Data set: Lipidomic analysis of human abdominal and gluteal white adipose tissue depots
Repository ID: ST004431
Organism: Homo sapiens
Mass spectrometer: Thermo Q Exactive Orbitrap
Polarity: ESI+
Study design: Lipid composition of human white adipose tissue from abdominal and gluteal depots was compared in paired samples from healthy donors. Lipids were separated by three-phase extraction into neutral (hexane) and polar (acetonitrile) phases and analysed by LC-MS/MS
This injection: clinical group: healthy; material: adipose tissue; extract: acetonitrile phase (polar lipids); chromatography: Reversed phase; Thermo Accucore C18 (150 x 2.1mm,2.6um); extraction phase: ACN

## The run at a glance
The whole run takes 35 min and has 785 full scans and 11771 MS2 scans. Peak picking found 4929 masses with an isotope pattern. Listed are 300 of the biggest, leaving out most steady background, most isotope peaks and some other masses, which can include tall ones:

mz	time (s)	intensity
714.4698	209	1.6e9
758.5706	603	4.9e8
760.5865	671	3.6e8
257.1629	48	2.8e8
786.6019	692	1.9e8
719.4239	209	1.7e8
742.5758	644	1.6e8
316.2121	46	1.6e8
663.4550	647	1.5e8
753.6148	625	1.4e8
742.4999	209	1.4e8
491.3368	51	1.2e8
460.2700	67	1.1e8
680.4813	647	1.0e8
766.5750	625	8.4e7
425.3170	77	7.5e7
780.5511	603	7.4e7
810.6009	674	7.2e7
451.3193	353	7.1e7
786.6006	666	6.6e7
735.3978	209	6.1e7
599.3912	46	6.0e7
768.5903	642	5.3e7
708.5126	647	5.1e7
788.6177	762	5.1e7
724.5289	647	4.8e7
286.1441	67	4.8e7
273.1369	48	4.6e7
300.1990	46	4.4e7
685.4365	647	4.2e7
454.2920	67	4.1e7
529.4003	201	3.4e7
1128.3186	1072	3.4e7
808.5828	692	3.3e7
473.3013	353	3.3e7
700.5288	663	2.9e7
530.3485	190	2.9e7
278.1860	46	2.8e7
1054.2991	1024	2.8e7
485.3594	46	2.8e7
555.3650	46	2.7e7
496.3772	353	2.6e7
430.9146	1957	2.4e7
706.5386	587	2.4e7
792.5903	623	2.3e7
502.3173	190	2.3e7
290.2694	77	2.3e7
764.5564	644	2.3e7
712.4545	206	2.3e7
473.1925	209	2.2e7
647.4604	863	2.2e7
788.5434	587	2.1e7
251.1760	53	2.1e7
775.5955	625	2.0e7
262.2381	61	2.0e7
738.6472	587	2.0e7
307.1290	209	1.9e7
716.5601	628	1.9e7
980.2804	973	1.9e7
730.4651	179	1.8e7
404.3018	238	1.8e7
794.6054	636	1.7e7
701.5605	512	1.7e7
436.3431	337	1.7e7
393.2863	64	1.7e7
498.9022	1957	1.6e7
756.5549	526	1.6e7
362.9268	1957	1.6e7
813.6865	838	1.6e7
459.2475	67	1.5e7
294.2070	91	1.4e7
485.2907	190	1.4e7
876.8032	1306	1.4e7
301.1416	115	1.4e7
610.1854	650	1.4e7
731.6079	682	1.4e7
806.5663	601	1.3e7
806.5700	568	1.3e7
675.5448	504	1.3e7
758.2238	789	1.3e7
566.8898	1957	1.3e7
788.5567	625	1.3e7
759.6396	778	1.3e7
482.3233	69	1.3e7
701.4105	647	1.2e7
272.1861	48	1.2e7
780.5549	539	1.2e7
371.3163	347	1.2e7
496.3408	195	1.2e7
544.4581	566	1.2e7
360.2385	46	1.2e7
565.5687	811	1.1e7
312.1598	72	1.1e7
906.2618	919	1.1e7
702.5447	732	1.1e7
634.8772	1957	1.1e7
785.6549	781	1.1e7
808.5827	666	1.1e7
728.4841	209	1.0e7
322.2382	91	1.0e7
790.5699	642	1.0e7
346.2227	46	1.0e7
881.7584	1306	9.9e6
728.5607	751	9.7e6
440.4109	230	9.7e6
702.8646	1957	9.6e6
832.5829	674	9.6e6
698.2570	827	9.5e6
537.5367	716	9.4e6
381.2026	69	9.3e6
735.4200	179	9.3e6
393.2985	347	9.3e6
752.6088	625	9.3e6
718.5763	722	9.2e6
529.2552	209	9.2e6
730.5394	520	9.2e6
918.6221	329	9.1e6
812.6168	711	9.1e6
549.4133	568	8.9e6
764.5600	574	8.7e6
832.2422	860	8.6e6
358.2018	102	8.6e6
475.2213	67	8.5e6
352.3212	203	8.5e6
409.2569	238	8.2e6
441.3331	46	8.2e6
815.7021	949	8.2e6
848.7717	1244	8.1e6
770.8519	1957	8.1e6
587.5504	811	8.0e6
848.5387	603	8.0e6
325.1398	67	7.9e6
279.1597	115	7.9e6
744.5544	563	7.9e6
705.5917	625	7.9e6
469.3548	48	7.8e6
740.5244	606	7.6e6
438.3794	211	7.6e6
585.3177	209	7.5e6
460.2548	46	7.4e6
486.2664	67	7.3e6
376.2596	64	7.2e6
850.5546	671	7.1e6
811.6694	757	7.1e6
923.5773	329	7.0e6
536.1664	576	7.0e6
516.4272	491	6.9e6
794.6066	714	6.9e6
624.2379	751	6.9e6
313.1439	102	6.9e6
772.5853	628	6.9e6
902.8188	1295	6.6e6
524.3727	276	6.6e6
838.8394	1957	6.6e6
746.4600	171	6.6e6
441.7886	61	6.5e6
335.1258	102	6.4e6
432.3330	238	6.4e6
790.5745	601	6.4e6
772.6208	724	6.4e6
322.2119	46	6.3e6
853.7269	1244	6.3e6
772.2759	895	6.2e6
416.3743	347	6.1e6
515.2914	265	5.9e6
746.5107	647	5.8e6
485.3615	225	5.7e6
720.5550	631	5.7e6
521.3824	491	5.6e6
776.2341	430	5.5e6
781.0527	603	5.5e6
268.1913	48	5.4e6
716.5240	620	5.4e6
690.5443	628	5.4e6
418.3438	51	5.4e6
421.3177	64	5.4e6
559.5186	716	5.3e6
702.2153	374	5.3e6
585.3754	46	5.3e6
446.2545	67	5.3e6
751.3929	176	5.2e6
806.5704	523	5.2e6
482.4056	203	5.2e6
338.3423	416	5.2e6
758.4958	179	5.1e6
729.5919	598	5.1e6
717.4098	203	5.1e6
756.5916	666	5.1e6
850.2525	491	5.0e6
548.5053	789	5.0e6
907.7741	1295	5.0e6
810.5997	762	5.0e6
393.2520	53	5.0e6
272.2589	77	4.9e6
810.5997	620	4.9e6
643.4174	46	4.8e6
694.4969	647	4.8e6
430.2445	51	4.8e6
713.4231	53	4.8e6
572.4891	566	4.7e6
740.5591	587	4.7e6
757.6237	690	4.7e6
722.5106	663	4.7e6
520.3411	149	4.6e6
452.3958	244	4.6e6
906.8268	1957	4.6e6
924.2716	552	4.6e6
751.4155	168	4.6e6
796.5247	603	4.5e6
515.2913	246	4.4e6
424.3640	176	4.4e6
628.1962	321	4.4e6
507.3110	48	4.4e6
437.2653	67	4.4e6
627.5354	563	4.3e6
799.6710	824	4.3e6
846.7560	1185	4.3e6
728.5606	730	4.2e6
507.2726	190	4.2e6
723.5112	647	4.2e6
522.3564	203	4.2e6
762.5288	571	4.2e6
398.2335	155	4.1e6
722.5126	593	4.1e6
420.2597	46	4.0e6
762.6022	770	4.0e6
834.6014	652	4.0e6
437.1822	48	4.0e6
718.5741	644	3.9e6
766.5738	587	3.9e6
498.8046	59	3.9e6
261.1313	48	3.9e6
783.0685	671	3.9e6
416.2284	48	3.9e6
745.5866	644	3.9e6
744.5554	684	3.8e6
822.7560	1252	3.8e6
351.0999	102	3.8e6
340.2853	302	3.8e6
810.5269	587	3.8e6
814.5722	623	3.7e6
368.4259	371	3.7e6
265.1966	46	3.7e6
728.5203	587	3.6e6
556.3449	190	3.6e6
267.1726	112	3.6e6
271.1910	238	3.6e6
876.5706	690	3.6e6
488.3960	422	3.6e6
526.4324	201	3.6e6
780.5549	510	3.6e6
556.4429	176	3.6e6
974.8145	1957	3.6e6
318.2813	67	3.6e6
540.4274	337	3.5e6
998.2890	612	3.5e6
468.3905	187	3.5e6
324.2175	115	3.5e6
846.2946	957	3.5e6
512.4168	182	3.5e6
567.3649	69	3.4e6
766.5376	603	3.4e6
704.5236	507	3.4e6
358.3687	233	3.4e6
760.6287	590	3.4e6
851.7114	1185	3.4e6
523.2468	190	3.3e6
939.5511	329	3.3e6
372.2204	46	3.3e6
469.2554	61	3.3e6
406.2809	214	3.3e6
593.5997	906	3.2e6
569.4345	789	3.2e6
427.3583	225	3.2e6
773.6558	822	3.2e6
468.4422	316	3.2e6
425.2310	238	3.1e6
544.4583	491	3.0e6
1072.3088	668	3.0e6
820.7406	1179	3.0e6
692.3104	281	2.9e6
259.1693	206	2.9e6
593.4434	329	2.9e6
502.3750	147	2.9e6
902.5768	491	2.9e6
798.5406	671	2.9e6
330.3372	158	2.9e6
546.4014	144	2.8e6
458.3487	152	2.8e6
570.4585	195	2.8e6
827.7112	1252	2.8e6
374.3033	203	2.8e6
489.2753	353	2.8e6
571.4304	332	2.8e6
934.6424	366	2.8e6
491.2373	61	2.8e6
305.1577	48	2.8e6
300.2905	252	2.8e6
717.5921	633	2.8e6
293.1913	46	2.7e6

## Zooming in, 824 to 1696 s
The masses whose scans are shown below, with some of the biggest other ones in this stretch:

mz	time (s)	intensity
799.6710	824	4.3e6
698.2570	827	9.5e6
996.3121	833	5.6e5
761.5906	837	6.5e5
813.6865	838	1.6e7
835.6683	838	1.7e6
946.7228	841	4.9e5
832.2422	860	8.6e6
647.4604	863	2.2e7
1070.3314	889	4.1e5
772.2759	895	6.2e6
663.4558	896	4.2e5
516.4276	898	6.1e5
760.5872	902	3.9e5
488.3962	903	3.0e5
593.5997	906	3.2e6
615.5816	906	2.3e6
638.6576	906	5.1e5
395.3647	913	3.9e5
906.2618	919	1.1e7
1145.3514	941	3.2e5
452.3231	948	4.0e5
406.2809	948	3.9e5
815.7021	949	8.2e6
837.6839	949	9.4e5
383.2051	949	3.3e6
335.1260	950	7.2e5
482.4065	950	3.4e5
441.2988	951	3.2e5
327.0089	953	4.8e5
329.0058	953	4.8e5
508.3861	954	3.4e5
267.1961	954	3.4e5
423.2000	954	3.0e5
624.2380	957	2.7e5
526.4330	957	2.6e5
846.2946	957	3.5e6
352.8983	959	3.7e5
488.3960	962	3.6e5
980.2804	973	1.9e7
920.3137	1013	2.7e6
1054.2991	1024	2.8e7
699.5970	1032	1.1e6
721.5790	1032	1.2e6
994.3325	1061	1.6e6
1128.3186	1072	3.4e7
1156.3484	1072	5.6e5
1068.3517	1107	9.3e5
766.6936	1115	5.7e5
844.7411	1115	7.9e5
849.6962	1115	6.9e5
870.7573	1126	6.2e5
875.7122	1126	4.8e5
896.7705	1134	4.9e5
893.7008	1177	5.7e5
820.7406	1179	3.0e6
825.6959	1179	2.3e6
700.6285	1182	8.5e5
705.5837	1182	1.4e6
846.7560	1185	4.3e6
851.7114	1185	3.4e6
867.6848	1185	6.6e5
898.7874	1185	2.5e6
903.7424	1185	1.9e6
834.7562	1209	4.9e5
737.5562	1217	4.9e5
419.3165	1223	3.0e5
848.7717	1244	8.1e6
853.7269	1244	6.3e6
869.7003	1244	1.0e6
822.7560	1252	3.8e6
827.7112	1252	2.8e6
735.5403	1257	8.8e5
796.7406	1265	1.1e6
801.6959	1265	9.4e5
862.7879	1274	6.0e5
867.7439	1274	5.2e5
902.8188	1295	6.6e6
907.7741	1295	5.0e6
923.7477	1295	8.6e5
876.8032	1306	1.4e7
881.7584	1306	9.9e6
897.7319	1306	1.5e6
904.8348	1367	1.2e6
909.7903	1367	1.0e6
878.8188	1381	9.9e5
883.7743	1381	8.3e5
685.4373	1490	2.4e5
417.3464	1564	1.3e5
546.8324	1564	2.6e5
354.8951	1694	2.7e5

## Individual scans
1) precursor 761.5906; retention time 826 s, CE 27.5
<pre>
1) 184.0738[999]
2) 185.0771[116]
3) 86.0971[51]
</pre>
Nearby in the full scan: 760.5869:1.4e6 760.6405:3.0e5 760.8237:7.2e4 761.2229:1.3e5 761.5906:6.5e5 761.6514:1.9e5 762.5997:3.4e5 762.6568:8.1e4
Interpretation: Probably PC 34:1, C42H82NO8P, as [M+H]+. The selected precursor is its M+1 isotope peak.

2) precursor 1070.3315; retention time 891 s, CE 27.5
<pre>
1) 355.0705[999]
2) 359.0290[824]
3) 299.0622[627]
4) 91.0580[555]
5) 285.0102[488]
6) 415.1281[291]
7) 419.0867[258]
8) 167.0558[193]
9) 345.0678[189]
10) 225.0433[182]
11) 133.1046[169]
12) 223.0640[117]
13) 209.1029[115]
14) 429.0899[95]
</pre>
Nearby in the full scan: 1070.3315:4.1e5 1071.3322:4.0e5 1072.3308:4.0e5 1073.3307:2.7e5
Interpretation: Reads as siloxane background ion.

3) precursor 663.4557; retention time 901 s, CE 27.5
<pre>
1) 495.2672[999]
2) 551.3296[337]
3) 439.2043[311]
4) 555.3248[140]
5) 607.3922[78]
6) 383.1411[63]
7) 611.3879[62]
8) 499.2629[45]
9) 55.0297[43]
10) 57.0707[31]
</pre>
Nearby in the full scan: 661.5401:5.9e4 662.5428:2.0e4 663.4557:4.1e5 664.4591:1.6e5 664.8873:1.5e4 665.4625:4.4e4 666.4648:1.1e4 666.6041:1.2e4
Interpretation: Putatively Tris(2,4-di-tert-butylphenyl)phosphate (C42H63O4P, [M+H]+): CC(C)(C)c1ccc(OP(=O)(Oc2ccc(C(C)(C)C)cc2C(C)(C)C)Oc2ccc(C(C)(C)C)cc2C(C)(C)C)c(C(C)(C)C)c1. Class: Organic acids and derivatives / Organic phosphoric acids and derivatives.

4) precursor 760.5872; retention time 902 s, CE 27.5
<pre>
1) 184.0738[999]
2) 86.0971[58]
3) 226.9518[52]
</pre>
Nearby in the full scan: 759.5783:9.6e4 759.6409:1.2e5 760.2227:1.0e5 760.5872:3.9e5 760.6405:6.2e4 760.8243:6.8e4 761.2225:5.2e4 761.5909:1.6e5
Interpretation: Lipid: PC 34:1 (C42H82NO8P, [M+H]+).

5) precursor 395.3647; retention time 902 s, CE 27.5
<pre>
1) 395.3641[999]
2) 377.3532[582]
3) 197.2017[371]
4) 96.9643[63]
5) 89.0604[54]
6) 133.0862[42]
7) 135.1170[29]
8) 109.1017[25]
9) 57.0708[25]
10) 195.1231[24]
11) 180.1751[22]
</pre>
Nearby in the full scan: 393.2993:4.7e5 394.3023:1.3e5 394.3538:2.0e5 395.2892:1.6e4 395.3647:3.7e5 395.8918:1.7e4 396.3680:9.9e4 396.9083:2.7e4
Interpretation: Tentative composition C24H47N2O2+.

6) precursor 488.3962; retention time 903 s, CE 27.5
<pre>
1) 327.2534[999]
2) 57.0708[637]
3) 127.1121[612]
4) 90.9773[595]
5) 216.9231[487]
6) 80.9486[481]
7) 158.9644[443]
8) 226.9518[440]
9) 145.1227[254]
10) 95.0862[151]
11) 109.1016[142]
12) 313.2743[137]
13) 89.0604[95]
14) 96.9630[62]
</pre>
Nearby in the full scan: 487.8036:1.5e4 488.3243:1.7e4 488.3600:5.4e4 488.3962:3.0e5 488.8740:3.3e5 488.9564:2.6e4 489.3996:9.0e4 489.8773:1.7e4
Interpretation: Tentative composition C27H54NO6+.

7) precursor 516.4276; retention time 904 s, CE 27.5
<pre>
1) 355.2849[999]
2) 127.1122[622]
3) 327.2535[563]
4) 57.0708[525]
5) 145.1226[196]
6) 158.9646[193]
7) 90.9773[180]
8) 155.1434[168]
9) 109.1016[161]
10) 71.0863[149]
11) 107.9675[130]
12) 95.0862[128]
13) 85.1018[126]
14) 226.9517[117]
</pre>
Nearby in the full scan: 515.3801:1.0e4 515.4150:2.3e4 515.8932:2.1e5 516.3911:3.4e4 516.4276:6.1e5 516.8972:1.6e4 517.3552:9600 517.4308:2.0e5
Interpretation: C29H58NO6+; most likely C29H54O6 as [M+NH4]+. No structure assigned. Class: Glycerolipids.

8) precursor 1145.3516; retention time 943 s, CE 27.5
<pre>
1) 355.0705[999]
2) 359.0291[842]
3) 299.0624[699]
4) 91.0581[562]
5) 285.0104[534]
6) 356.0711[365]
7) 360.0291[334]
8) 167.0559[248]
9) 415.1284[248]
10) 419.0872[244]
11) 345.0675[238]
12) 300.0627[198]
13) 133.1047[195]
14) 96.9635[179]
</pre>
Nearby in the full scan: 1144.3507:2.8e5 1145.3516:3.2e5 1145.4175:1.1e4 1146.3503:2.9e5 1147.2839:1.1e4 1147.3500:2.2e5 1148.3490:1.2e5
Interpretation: Reads as siloxane background ion.

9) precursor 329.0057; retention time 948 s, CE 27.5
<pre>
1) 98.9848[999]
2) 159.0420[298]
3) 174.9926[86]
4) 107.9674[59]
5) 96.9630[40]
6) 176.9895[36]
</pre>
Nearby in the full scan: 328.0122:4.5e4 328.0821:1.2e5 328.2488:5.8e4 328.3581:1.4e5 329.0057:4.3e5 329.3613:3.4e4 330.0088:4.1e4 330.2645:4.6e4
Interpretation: Tentative composition C9H19Cl3O4P+. The selected precursor is its M+2 isotope peak.

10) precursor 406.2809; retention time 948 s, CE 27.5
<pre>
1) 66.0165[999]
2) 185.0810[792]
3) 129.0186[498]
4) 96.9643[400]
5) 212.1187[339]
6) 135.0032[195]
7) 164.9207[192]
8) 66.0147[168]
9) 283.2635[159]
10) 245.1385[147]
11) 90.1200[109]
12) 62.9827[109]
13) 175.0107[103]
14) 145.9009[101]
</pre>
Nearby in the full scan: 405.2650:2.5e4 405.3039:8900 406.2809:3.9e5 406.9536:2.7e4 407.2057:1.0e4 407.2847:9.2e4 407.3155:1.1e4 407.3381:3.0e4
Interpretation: Ion formula C20H40NO7+; adduct and structure open. A better scan would help confirm this. Some main peaks are unassigned, so the spectrum may be mixed.

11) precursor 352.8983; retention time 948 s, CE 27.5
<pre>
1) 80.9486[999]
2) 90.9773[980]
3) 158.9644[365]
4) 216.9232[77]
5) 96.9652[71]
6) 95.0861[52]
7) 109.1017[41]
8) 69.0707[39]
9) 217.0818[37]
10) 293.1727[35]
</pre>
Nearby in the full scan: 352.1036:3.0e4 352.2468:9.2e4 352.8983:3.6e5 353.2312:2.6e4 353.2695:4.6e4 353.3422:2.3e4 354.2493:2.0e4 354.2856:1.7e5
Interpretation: Reads as inorganic or metal-containing ion.

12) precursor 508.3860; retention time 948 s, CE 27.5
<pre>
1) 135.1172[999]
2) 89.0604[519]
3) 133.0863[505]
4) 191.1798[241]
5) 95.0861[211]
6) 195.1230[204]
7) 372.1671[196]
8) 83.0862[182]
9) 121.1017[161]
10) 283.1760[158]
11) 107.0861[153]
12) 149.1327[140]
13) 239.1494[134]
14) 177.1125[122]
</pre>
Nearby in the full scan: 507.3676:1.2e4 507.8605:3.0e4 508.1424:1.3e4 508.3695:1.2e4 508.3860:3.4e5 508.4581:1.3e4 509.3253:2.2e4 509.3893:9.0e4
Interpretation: C26H54NO8+; most likely C26H50O8 as [M+NH4]+. No structure assigned.

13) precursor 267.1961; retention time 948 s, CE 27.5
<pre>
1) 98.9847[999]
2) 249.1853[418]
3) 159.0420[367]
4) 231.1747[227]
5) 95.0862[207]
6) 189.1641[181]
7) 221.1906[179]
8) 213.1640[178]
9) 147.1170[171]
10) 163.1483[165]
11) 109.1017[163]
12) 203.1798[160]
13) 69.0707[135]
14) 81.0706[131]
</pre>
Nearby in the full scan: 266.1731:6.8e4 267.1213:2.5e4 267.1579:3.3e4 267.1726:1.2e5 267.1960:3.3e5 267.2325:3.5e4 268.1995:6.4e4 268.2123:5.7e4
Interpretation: Ion formula C16H27O3+; adduct and structure open.

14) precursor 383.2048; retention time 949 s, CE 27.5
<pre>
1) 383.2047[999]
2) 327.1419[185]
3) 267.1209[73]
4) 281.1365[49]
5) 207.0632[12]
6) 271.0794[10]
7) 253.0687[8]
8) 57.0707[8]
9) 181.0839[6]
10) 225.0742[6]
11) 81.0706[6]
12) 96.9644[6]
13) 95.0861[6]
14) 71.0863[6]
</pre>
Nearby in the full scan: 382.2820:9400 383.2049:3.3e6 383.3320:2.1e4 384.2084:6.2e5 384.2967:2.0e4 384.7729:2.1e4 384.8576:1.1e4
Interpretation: [M+Na]+ of C18H32O7, probably Tributyl citrate, CCCCOC(=O)CC(O)(CC(=O)OCCCC)C(=O)OCCCC. Class: Carboxylic acids and derivatives.
Possible structures for C18H32O7 [M+Na]+ (probability): 0.89 Tributyl citrate, CCCCOC(=O)CC(O)(CC(=O)OCCCC)C(=O)OCCCC; 0.06 tris(2-methylpropyl) 2-hydroxypropane-1,2,3-tricarboxylate, CC(C)COC(=O)CC(O)(CC(=O)OCC(C)C)C(=O)OCC(C)C; 0.05 not listed

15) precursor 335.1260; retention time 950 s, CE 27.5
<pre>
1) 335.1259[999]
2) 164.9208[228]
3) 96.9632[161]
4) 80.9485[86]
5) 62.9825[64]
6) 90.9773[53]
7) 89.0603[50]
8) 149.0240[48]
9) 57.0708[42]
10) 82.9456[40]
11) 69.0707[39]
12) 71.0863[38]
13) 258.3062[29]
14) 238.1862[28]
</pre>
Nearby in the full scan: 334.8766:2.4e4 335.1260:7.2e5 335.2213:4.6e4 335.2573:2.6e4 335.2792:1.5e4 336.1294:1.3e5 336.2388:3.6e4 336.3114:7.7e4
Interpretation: Ion formula C19H20NaO4+; adduct and structure open. Another ion of the same compound would help confirm this.

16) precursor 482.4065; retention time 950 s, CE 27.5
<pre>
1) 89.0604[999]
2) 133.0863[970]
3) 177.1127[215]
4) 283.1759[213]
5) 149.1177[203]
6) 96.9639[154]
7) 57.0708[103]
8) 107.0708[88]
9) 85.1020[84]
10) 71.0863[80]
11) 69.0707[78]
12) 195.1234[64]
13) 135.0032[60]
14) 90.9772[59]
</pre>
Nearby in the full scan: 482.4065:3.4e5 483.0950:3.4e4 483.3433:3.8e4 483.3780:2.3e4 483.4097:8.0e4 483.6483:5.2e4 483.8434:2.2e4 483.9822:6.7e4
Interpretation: C25H56NO7+; most likely C25H52O7 as [M+NH4]+. No structure assigned. Class: Organooxygen compounds.
Possible structures for C25H52O7 [M+NH4]+ (probability): 0.24 CCCCCCCCCCCCCOCCOCCOCCOCCOCCOCCO; 0.08 CCCCCCCCCCCC(C)OCCOCCOCCOCCOCCOCCO (in silico); 0.68 not listed

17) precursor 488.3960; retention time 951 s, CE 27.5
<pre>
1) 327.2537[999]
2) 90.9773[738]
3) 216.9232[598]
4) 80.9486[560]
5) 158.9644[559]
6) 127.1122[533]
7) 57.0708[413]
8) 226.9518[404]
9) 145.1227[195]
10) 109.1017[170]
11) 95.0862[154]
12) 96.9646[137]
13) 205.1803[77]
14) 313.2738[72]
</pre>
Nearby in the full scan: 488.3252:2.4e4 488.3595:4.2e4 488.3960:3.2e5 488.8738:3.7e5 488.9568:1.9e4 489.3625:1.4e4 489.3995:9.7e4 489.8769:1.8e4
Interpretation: Tentative composition C27H54NO6+. The spectrum may be mixed.

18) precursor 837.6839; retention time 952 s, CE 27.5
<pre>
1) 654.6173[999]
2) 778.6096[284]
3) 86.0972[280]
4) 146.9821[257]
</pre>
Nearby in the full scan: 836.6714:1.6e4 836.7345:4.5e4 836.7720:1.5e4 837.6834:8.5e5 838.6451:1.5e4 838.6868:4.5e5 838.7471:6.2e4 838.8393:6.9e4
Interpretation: Probably SM 42:1;O2, C47H95N2O6P, as [M+Na]+.

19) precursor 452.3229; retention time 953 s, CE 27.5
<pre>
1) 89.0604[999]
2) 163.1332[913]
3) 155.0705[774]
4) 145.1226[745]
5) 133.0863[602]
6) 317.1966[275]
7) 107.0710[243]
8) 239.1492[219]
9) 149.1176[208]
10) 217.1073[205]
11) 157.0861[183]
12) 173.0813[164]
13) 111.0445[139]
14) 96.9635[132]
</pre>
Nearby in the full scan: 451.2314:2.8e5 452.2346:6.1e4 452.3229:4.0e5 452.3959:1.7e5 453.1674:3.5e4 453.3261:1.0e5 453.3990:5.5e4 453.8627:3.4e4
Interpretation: [M+NH4]+ of C22H42O8, probably Bis[2-(2-butoxyethoxy)ethyl] hexandioate, CCCCOCCOCCOC(=O)CCCCC(=O)OCCOCCOCCCC.
Possible structures for C22H42O8 [M+NH4]+ (probability): 0.72 Bis[2-(2-butoxyethoxy)ethyl] hexandioate, CCCCOCCOCCOC(=O)CCCCC(=O)OCCOCCOCCCC; 0.28 not listed

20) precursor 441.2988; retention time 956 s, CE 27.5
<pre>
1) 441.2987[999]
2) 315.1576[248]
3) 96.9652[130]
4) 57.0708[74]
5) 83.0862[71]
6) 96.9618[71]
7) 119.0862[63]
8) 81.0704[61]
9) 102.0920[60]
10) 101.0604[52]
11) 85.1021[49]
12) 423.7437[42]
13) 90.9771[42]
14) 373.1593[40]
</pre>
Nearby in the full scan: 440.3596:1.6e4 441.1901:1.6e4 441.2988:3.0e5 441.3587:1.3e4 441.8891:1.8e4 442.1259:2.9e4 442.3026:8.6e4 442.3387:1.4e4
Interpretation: Tentative composition C26H42NaO4+. Class: Benzene and substituted derivatives.
Possible structures for C26H42O4 [M+Na]+ (probability): 0.35 Diisononyl phthalate, CC(C)CCCCCCOC(=O)c1ccccc1C(=O)OCCCCCCC(C)C; 0.04 Bis(3,5,5-trimethylhexyl) phthalate, CC(CCOC(=O)c1ccccc1C(=O)OCCC(C)CC(C)(C)C)CC(C)(C)C; 0.04 bis(2-ethylheptyl) benzene-1,2-dicarboxylate, CCCCCC(CC)COC(=O)c1ccccc1C(=O)OCC(CC)CCCCC; 0.57 not listed

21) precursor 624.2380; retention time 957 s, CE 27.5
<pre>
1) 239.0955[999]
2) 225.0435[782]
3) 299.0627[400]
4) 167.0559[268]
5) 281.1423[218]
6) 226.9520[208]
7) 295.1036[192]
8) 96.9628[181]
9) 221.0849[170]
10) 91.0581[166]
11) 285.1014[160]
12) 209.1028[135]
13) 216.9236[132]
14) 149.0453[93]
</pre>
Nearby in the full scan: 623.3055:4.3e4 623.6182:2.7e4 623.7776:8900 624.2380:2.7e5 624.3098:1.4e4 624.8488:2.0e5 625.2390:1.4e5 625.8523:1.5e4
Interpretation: Reads as siloxane background ion.

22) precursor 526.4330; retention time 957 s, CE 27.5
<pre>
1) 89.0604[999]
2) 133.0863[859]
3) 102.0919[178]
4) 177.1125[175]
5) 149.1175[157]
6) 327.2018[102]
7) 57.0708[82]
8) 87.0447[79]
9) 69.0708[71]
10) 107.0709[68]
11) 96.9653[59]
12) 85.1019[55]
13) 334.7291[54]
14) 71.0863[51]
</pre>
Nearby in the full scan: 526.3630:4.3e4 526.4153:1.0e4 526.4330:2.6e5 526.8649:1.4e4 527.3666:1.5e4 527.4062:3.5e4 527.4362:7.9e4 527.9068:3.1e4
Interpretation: C27H60NO8+; most likely C27H56O8 as [M+NH4]+. No structure assigned. Class: Organooxygen compounds.
Possible structures for C27H56O8 [M+NH4]+ (probability): 0.23 CCCCCCCCCCCCCOCCOCCOCCOCCOCCOCCOCCO; 0.07 CC(C)CCCCCCCCCCOCCOCCOCCOCCOCCOCCOCCO; 0.04 CCCCCCCCCCCC(C)OCCOCCOCCOCCOCCOCCOCCO (in silico); 0.66 not listed

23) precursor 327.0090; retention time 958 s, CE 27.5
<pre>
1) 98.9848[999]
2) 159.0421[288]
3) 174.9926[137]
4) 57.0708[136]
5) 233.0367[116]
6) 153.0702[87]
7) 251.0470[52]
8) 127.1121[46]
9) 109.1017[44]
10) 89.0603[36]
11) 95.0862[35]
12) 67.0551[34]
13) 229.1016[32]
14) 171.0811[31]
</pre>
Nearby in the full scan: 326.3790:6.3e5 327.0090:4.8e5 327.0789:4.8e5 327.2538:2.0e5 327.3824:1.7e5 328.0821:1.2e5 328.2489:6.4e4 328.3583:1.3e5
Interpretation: Tentative composition C9H19Cl3O4P+. The spectrum may be mixed.

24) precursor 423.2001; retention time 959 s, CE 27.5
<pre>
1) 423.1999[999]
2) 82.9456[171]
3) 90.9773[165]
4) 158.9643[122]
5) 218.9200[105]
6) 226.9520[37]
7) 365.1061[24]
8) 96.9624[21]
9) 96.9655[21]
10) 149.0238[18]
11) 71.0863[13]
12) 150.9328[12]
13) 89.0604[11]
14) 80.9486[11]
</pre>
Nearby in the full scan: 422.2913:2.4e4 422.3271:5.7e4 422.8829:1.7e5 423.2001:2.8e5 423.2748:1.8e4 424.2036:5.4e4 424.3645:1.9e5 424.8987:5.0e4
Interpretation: Ion formula C20H32NaO8+; adduct and structure open. Another ion of the same compound would help confirm this.

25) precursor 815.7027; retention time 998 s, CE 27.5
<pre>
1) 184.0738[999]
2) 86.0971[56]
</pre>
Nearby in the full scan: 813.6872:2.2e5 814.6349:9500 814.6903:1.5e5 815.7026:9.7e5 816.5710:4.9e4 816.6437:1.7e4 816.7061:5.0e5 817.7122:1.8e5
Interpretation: This mass peaks at the same time as that of scan 18, and together they fit one molecule, C47H95N2O6P, as [M+Na]+ there and [M+H]+ here. [M+H]+ of SM 42:1;O2, C47H95N2O6P.

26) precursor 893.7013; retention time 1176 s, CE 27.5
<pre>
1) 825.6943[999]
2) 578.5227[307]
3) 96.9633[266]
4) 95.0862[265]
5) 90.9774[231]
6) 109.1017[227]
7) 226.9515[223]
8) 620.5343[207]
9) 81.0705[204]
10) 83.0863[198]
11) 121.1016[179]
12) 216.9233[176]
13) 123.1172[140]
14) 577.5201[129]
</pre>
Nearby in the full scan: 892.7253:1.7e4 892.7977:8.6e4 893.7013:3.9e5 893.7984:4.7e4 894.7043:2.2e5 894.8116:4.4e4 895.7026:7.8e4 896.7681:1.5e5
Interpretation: Tentative composition C55H98KO6+. Another ion of the same compound would help confirm this.

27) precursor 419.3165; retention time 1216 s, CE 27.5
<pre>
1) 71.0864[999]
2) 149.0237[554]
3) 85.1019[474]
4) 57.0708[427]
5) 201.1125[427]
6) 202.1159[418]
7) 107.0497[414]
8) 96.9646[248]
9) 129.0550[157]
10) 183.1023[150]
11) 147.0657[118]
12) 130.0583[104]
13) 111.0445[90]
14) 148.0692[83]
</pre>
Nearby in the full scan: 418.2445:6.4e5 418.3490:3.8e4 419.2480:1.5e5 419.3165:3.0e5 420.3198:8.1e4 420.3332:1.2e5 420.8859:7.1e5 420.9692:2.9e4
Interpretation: C26H43O4+; most likely C26H42O4 as [M+H]+. No structure assigned. Class: Benzene and substituted derivatives.
Possible structures for C26H42O4 [M+H]+ (probability): 0.35 Maxacalcitol, C=C1C(=CC=C2CCCC3(C)C2CCC3C(C)OCCC(C)(C)O)CC(O)CC1O; 0.10 Octyl decyl phthalate, CCCCCCCCCCOC(=O)c1ccccc1C(=O)OCCCCCCCC; 0.09 Diisononyl phthalate, CC(C)CCCCCCOC(=O)c1ccccc1C(=O)OCCCCCCC(C)C; 0.46 not listed

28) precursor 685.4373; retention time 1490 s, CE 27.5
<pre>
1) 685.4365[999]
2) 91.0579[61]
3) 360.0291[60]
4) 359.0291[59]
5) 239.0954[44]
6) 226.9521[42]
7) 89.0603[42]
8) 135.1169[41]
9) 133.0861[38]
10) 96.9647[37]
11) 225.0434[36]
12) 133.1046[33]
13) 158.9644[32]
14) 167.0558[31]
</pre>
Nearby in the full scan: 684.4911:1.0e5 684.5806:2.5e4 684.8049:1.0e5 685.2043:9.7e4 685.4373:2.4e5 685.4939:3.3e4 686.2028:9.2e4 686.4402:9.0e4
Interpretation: Ion formula C42H63NaO4P+; adduct and structure open. Another ion of the same compound would help confirm this.

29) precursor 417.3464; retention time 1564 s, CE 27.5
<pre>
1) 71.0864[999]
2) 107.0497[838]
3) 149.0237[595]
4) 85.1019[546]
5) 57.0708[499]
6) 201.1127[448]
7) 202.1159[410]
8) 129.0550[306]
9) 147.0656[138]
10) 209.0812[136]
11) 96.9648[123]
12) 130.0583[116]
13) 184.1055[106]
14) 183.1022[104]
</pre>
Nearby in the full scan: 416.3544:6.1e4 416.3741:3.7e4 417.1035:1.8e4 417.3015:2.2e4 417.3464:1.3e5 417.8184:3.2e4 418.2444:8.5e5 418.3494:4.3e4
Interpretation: Tentative composition C24H46N2NaO2+. Another ion of the same compound would help confirm this.

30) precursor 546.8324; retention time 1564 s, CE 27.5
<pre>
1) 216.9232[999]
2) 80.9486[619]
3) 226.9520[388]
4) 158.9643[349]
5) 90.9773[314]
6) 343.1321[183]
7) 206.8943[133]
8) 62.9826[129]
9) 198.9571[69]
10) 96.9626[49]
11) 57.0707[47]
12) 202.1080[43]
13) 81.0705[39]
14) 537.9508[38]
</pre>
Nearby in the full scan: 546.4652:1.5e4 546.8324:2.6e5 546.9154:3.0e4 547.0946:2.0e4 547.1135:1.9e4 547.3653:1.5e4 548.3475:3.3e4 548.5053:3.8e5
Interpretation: Reads as inorganic or metal-containing ion.

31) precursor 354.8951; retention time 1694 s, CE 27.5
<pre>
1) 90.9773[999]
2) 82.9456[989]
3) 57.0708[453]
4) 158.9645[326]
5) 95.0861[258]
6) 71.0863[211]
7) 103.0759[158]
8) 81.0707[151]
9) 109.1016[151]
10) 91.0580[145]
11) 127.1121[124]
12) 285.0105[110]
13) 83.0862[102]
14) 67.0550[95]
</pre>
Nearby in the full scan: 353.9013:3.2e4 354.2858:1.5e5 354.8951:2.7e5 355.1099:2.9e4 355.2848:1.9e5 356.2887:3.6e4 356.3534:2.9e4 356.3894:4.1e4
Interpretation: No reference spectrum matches. No formula scored well. Small ions: 127.1121 C8H15O+, 109.1016 C8H13+, 103.0759 C5H11O2+, 95.0861 C7H11+, 81.0707 C6H9+. The spectrum may be mixed.

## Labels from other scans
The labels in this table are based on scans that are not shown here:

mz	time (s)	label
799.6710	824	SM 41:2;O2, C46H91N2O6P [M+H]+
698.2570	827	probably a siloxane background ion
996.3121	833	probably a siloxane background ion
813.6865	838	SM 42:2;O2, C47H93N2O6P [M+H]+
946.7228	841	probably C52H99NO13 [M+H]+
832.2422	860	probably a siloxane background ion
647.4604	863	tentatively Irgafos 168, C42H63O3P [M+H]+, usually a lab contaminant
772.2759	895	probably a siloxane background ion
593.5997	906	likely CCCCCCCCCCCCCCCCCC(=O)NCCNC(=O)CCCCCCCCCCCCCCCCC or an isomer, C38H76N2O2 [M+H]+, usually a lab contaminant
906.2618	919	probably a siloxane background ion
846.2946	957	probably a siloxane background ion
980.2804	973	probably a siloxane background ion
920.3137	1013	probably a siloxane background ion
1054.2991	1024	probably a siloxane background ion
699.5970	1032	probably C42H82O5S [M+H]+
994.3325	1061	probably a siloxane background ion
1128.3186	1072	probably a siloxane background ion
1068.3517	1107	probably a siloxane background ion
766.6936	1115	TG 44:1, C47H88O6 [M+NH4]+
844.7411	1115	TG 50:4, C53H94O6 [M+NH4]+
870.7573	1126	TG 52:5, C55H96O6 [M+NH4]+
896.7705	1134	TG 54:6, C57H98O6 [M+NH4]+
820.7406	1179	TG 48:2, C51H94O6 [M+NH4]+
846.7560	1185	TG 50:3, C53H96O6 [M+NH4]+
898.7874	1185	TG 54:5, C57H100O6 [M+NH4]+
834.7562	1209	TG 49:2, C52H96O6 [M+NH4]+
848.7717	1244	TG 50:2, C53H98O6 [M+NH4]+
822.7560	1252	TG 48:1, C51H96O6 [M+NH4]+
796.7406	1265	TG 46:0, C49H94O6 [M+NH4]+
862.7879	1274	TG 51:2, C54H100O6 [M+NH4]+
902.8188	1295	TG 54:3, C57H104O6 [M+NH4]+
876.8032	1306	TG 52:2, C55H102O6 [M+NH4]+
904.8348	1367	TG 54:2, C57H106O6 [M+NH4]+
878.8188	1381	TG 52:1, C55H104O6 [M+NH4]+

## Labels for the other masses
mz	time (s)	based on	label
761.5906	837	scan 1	perhaps an isotope peak of C42H83NO8P+
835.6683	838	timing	probably [M+Na]+ of the molecule that gives 813.6865 (SM 42:2;O2)
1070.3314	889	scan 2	probably a siloxane background ion
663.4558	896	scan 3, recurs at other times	putatively Tris(2,4-di-tert-butylphenyl)phosphate, C42H63O4P [M+H]+, usually a lab contaminant (perhaps background, or a peak's tail)
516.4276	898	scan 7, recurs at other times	probably C29H54O6 [M+NH4]+ (perhaps background, or a peak's tail)
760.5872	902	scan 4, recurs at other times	PC 34:1, C42H82NO8P [M+H]+ (perhaps background, or a peak's tail)
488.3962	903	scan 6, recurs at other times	tentatively C27H54NO6+ (perhaps background, or a peak's tail)
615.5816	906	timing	probably [M+Na]+ of the molecule that gives 593.5997 (C38H76N2O2), usually a lab contaminant
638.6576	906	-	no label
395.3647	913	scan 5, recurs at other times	tentatively C24H47N2O2+ (perhaps background, or a peak's tail)
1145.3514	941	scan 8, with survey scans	probably an isotope peak of 1144.3506
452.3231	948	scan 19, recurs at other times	likely Bis[2-(2-butoxyethoxy)ethyl] hexandioate, C22H42O8 [M+NH4]+, usually a lab contaminant (perhaps background, or a peak's tail)
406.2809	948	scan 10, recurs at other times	probably C20H40NO7+ (the spectrum may be mixed) (perhaps background, or a peak's tail)
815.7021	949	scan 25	SM 42:1;O2, C47H95N2O6P [M+H]+
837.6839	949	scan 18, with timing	probably [M+Na]+ of the molecule that gives 815.7021 (SM 42:1;O2)
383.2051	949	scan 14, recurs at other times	likely Tributyl citrate, C18H32O7 [M+Na]+, usually a lab contaminant (perhaps background, or a peak's tail)
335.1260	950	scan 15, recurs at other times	probably C19H20NaO4+ (perhaps background, or a peak's tail)
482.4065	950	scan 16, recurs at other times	probably C25H52O7 [M+NH4]+ (perhaps background, or a peak's tail)
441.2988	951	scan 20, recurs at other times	tentatively C26H42NaO4+ (perhaps background, or a peak's tail)
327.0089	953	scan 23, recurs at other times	tentatively C9H19Cl3O4P+ (the spectrum may be mixed) (perhaps background, or a peak's tail)
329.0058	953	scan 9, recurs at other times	perhaps an isotope peak of C9H19Cl3O4P+ (perhaps background, or a peak's tail)
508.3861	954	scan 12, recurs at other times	probably C26H50O8 [M+NH4]+ (perhaps background, or a peak's tail)
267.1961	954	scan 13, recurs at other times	C16H27O3+ (perhaps background, or a peak's tail)
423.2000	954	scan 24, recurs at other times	probably C20H32NaO8+ (perhaps background, or a peak's tail)
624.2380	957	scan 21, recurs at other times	probably a siloxane background ion (perhaps background, or a peak's tail)
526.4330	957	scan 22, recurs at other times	probably C27H56O8 [M+NH4]+ (perhaps background, or a peak's tail)
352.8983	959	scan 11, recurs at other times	probably an inorganic or metal-containing ion (perhaps background, or a peak's tail)
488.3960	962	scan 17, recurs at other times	tentatively C27H54NO6+ (the spectrum may be mixed) (perhaps background, or a peak's tail)
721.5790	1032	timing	probably [M+Na]+ of the molecule that gives 699.5970 (C42H82O5S)
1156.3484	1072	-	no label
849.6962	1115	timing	probably [M+Na]+ of the molecule that gives 844.7411 (TG 50:4)
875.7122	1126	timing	probably [M+Na]+ of the molecule that gives 870.7573 (TG 52:5)
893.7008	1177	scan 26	tentatively C55H98KO6+
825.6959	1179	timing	probably [M+Na]+ of the molecule that gives 820.7406 (TG 48:2)
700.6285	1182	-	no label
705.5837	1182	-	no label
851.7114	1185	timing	probably [M+Na]+ of the molecule that gives 846.7560 (TG 50:3)
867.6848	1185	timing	probably [M+K]+ of the molecule that gives 846.7560 (TG 50:3)
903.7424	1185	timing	probably [M+Na]+ of the molecule that gives 898.7874 (TG 54:5)
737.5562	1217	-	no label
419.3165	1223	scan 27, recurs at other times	probably C26H42O4 [M+H]+ (perhaps background, or a peak's tail)
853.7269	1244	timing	probably [M+Na]+ of the molecule that gives 848.7717 (TG 50:2)
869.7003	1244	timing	probably [M+K]+ of the molecule that gives 848.7717 (TG 50:2)
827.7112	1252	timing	probably [M+Na]+ of the molecule that gives 822.7560 (TG 48:1)
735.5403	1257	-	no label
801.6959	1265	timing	probably [M+Na]+ of the molecule that gives 796.7406 (TG 46:0)
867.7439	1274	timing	probably [M+Na]+ of the molecule that gives 862.7879 (TG 51:2)
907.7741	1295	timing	probably [M+Na]+ of the molecule that gives 902.8188 (TG 54:3)
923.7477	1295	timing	probably [M+K]+ of the molecule that gives 902.8188 (TG 54:3)
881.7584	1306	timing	probably [M+Na]+ of the molecule that gives 876.8032 (TG 52:2)
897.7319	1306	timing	probably [M+K]+ of the molecule that gives 876.8032 (TG 52:2)
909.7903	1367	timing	probably [M+Na]+ of the molecule that gives 904.8348 (TG 54:2)
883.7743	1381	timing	probably [M+Na]+ of the molecule that gives 878.8188 (TG 52:1)
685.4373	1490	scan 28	probably C42H63NaO4P+
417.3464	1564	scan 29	tentatively C24H46N2NaO2+
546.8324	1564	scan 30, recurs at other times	probably an inorganic or metal-containing ion (perhaps background, or a peak's tail)
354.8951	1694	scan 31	no label

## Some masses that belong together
- At 838 s, 2 masses probably come from one molecule, SM 42:2;O2 (C47H93N2O6P): 813.6865 [M+H]+ and 835.6683 [M+Na]+.
- At 906 s, 2 masses probably come from one molecule, likely CCCCCCCCCCCCCCCCCC(=O)NCCNC(=O)CCCCCCCCCCCCCCCCC or an isomer (C38H76N2O2), usually a lab contaminant: 593.5997 [M+H]+ and 615.5816 [M+Na]+.
- At 949 s, 2 masses probably come from one molecule, SM 42:1;O2 (C47H95N2O6P): 815.7021 [M+H]+ and 837.6839 [M+Na]+.
- At 1032 s, 2 masses probably come from one molecule, C42H82O5S: 699.5970 [M+H]+ and 721.5790 [M+Na]+.
- At 1115 s, 2 masses probably come from one molecule, TG 50:4 (C53H94O6): 844.7411 [M+NH4]+ and 849.6962 [M+Na]+.
- At 1126 s, 2 masses probably come from one molecule, TG 52:5 (C55H96O6): 870.7573 [M+NH4]+ and 875.7122 [M+Na]+.
- At 1179 s, 2 masses probably come from one molecule, TG 48:2 (C51H94O6): 820.7406 [M+NH4]+ and 825.6959 [M+Na]+.
- At 1185 s, 3 masses probably come from one molecule, TG 50:3 (C53H96O6): 846.7560 [M+NH4]+, 851.7114 [M+Na]+ and 867.6848 [M+K]+.
- At 1185 s, 2 masses probably come from one molecule, TG 54:5 (C57H100O6): 898.7874 [M+NH4]+ and 903.7424 [M+Na]+.
- At 1244 s, 3 masses probably come from one molecule, TG 50:2 (C53H98O6): 848.7717 [M+NH4]+, 853.7269 [M+Na]+ and 869.7003 [M+K]+.
- At 1252 s, 2 masses probably come from one molecule, TG 48:1 (C51H96O6): 822.7560 [M+NH4]+ and 827.7112 [M+Na]+.
- At 1265 s, 2 masses probably come from one molecule, TG 46:0 (C49H94O6): 796.7406 [M+NH4]+ and 801.6959 [M+Na]+.
- At 1274 s, 2 masses probably come from one molecule, TG 51:2 (C54H100O6): 862.7879 [M+NH4]+ and 867.7439 [M+Na]+.
- At 1295 s, 3 masses probably come from one molecule, TG 54:3 (C57H104O6): 902.8188 [M+NH4]+, 907.7741 [M+Na]+ and 923.7477 [M+K]+.
- At 1306 s, 3 masses probably come from one molecule, TG 52:2 (C55H102O6): 876.8032 [M+NH4]+, 881.7584 [M+Na]+ and 897.7319 [M+K]+.
- At 1367 s, 2 masses probably come from one molecule, TG 54:2 (C57H106O6): 904.8348 [M+NH4]+ and 909.7903 [M+Na]+.
- At 1381 s, 2 masses probably come from one molecule, TG 52:1 (C55H104O6): 878.8188 [M+NH4]+ and 883.7743 [M+Na]+.